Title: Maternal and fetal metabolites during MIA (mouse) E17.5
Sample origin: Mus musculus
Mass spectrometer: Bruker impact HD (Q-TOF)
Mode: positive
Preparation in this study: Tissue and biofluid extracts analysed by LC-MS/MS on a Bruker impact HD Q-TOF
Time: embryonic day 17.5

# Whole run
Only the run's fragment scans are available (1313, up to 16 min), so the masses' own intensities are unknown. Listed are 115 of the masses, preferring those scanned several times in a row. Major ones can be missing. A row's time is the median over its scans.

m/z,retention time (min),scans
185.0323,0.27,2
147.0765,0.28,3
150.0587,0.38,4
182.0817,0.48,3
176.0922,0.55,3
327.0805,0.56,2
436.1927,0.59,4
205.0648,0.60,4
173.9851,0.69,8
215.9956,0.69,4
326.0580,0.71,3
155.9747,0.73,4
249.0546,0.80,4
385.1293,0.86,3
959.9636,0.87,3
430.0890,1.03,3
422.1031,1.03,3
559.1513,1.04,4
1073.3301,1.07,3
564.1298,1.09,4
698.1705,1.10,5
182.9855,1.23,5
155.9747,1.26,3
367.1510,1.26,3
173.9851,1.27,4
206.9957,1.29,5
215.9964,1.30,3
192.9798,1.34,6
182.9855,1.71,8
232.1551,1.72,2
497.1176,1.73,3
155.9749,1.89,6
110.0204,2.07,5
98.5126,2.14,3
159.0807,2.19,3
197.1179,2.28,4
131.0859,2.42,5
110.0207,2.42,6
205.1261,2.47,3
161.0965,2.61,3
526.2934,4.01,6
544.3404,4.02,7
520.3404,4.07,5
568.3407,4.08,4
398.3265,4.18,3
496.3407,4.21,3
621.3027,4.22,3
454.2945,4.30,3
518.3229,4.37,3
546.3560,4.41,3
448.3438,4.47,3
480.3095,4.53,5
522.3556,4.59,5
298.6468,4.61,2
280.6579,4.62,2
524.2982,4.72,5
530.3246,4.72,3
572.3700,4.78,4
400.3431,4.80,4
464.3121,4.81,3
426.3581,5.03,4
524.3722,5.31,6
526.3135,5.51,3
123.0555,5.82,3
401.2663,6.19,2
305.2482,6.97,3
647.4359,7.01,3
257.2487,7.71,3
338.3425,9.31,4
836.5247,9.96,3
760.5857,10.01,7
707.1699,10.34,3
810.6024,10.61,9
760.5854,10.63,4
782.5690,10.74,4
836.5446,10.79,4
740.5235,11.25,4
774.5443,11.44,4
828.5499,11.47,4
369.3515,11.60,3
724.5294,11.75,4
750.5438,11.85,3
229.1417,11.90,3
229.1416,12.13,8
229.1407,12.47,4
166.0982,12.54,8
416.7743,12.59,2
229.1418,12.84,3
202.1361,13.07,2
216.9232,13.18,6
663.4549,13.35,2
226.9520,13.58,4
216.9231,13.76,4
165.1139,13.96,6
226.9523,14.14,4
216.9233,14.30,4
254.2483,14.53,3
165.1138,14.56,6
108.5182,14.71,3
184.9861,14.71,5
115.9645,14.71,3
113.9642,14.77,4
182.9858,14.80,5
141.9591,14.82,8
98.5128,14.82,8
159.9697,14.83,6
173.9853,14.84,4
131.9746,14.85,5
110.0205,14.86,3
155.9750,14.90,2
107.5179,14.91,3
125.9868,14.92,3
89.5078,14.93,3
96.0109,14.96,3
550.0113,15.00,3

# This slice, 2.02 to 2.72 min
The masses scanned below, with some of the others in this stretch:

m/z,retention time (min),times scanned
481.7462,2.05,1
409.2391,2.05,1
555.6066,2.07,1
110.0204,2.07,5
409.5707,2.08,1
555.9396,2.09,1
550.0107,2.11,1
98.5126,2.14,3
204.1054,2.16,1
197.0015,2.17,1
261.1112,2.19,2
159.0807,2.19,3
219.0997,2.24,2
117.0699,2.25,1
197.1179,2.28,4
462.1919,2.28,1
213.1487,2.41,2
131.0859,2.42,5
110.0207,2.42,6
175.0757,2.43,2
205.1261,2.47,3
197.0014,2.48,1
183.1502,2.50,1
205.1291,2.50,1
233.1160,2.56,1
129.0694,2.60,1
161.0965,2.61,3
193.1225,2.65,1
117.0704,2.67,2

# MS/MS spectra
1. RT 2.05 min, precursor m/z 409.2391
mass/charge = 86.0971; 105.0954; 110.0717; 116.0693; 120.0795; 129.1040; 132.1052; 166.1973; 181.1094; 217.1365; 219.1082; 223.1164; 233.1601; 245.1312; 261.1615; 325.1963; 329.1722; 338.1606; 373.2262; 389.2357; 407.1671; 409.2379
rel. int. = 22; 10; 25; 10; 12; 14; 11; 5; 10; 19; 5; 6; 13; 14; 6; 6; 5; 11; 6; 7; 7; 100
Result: Low-mass fragments fit 116.0693 C5H10NO2+, 86.0971 C5H12N+.

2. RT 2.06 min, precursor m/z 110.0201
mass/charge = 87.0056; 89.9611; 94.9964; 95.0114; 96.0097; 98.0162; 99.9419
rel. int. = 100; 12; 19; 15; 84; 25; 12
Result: Likely inorganic or metal-containing ion. This scan alone may not settle the call. Estimated probability 0.80.

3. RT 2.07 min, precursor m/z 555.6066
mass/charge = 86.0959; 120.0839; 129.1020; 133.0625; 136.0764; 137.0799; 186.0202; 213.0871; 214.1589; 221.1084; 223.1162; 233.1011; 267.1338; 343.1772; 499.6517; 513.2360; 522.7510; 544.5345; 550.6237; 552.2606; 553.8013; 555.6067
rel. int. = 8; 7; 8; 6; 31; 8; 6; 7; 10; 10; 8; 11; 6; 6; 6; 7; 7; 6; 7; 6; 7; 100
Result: Low-mass fragments fit 86.0959 C5H12N+.

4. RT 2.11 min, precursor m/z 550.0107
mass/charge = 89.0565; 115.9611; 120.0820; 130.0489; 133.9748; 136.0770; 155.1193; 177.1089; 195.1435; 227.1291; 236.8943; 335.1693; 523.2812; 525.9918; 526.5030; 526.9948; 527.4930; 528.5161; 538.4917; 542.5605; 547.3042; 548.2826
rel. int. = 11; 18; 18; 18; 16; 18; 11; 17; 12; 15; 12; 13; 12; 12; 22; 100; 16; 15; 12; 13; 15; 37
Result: Low-mass fragments fit 136.0770 C8H10NO+, 120.0820 C8H10N+.

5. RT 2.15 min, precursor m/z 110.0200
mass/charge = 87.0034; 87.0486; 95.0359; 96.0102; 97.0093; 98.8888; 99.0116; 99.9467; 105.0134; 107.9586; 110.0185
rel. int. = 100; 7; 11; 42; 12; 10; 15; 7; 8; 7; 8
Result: Likely inorganic or metal-containing ion. This scan alone may not settle the call. Estimated probability 0.79.

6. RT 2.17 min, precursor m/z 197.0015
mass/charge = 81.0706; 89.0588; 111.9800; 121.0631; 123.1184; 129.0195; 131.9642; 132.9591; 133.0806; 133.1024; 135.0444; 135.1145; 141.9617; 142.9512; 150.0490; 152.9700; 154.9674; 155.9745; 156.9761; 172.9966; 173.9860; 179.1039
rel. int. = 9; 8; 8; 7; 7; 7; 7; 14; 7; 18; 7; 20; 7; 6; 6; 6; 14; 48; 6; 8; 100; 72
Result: Likely inorganic or metal-containing ion. This scan alone may not settle the call. Estimated probability 0.77.

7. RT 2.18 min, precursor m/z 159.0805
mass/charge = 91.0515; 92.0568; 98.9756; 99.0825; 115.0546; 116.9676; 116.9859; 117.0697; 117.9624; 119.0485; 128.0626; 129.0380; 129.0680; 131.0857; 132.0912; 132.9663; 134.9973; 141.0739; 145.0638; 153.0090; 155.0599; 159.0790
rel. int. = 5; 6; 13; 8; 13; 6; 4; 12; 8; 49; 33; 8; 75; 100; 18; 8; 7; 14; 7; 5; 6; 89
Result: Ion C11H11O+, likely [M+H]+ of C11H10O; structure open. This scan alone may not settle the call. Estimated probability 0.77.
Possible structures for C11H10O [M+H]+ (probability): 2-naphthalenemethanol, OCc1ccc2ccccc2c1 18%; other 82%
Annotated peaks: 159.0790 C11H11O+ (precursor); 145.0638 C10H9O+ (loss of CH2); 131.0857 C10H11+ (loss of CO); 119.0485 C8H7O+ (loss of C3H4); 117.0697 C9H9+ (loss of C2H2O); 115.0546 C9H7+ (loss of C2H4O)

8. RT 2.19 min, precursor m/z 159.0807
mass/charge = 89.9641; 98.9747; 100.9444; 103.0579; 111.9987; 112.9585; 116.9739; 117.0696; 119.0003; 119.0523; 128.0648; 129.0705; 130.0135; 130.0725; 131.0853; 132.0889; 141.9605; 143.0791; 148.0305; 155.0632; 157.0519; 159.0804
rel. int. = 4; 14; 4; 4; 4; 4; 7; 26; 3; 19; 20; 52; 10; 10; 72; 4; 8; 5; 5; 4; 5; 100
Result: Ion C11H11O+, likely [M+H]+ of C11H10O; structure open. This scan alone may not settle the call. Estimated probability 0.77.
Possible structures for C11H10O [M+H]+ (probability): 2-naphthalenemethanol, OCc1ccc2ccccc2c1 18%; other 82%
Annotated peaks: 159.0804 C11H11O+ (precursor); 131.0853 C10H11+ (loss of CO); 129.0705 C10H9+ (loss of CH2O); 117.0696 C9H9+ (loss of C2H2O)

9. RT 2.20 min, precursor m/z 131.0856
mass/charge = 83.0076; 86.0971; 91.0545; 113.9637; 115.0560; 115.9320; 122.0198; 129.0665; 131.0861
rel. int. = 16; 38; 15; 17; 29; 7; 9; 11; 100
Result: Low-mass fragments fit 91.0545 C7H7+.

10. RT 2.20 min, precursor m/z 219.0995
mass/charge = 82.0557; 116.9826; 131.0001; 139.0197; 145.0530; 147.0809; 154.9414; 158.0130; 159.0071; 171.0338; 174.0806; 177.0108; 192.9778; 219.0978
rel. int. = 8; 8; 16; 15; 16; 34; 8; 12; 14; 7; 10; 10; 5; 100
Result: The ion is C11H16NaO3+. This ion alone may not settle the call.

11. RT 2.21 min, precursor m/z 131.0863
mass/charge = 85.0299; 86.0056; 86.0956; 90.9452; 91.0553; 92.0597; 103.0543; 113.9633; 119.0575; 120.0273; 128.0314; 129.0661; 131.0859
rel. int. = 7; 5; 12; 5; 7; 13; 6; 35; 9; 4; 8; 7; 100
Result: Precursor loses C2H4 to 103.0543. Low-mass fragments fit 103.0543 C8H7+, 91.0553 C7H7+.

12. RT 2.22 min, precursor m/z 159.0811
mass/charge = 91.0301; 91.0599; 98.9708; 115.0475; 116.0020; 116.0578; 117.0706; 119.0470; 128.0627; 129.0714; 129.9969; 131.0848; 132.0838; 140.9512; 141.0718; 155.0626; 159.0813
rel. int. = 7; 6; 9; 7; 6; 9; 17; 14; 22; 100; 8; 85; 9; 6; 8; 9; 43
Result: The ion is C11H11O+. This scan alone may not settle the call. Estimated probability 0.98.
Annotated peaks: 159.0813 C11H11O+ (precursor); 131.0848 C10H11+ (loss of CO); 117.0706 C9H9+ (loss of C2H2O)

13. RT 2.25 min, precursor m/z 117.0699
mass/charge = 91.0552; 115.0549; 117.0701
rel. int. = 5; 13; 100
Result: The ion is C9H9+.

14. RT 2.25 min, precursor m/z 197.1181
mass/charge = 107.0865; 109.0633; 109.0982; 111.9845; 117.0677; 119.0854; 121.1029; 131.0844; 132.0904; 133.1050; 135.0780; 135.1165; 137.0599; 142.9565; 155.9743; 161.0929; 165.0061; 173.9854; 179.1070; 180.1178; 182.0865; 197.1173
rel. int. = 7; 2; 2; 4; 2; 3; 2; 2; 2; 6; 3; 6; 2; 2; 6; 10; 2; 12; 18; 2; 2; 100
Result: Likely Loliolide, CC1(C)CC(O)CC2(C)OC(=O)C=C12 (C11H16O3, [M+H]+).

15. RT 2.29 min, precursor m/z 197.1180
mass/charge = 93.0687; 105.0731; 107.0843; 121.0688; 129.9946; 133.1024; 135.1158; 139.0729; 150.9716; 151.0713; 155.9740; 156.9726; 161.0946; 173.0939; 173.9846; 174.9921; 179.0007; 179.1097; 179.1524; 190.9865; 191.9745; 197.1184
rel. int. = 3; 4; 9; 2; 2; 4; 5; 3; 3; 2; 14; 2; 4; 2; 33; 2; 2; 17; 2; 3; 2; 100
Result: The ion is C11H17O3+. This scan alone may not settle the call.

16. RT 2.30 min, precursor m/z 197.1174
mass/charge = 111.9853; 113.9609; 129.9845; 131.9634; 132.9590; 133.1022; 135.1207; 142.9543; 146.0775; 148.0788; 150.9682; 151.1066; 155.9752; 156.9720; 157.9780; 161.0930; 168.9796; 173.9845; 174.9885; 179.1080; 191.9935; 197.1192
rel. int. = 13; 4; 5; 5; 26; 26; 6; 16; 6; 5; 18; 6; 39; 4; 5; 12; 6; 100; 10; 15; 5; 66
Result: Precursor loses CH2O2 + H2O to 133.1022. Low-mass fragments fit 133.1022 C10H13+.

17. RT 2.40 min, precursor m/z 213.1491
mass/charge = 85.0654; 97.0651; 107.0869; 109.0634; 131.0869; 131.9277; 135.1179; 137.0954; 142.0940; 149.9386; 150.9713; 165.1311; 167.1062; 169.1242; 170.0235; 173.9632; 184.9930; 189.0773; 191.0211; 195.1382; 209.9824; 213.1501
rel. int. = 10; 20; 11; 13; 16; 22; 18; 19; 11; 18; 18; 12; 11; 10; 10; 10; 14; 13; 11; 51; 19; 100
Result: The ion is C12H21O3+.

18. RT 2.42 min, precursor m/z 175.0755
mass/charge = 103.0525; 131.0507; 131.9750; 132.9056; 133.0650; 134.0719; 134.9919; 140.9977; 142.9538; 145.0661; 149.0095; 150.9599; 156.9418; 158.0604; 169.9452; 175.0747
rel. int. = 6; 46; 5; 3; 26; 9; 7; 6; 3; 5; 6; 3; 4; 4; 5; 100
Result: Ion C11H11O2+, likely [M+H]+ of C11H10O2; structure open.

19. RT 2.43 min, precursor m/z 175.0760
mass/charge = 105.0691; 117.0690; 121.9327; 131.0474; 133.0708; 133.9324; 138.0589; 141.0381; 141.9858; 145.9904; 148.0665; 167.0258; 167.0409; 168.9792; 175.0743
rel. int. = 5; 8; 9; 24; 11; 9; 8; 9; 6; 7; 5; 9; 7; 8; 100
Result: Best ion formula, uncertain: C11H11O2+. This scan alone may not settle the call.

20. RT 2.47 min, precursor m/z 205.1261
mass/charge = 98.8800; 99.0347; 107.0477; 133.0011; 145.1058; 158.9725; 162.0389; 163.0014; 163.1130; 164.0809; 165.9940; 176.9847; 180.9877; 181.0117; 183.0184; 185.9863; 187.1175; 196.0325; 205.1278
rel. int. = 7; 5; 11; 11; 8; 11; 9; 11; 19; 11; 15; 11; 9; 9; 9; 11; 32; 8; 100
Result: Precursor loses C2H4O2 to 145.1058.

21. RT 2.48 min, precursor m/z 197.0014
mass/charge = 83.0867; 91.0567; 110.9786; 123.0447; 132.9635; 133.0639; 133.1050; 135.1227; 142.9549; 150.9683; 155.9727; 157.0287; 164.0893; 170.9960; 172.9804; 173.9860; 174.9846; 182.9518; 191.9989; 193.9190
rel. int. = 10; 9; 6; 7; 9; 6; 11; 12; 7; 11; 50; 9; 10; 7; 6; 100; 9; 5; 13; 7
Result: Likely inorganic or metal-containing ion. Estimated probability 0.80.

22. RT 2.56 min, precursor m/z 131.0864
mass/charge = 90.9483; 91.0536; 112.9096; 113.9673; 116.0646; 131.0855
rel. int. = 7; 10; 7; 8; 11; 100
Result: Best ion formula, uncertain: C10H11+. This scan alone may not settle the call.

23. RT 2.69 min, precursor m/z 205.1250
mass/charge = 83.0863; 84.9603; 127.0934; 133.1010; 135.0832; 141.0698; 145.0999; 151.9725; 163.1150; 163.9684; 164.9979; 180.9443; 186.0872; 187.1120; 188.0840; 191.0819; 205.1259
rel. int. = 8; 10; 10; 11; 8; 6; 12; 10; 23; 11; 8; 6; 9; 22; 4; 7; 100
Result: Precursor loses C2H2O to 163.1150. Low-mass fragments fit 83.0863 C6H11+.

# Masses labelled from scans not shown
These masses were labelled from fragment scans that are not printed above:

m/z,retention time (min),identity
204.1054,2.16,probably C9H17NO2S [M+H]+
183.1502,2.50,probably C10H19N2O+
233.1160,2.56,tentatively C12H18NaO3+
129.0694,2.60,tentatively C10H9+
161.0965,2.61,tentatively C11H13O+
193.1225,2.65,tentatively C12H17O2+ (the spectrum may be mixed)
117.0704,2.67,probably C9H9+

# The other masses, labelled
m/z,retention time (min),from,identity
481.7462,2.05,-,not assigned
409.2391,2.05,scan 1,not assigned
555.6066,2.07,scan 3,not assigned
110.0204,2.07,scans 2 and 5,probably an inorganic or metal-containing ion
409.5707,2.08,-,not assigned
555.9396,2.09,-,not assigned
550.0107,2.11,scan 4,not assigned
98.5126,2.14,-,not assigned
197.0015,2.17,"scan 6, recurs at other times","probably an inorganic or metal-containing ion (perhaps background, or a peak's tail)"
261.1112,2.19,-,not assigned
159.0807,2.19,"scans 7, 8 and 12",probably C11H10O [M+H]+
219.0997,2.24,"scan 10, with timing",probably [M+Na]+ of the molecule that gives 197.1179 (likely Loliolide)
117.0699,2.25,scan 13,probably C9H9+
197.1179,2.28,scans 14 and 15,"likely Loliolide, C11H16O3 [M+H]+"
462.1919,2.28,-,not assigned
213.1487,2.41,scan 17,probably C12H21O3+
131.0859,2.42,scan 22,tentatively C10H11+
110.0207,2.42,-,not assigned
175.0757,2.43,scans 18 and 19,probably C11H10O2 [M+H]+
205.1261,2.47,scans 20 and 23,not assigned
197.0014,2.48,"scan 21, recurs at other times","probably an inorganic or metal-containing ion (perhaps background, or a peak's tail)"
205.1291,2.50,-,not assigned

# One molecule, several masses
- At 2.28 min, 2 masses probably come from one molecule, likely Loliolide (C11H16O3): 197.1179 [M+H]+ and 219.0997 [M+Na]+.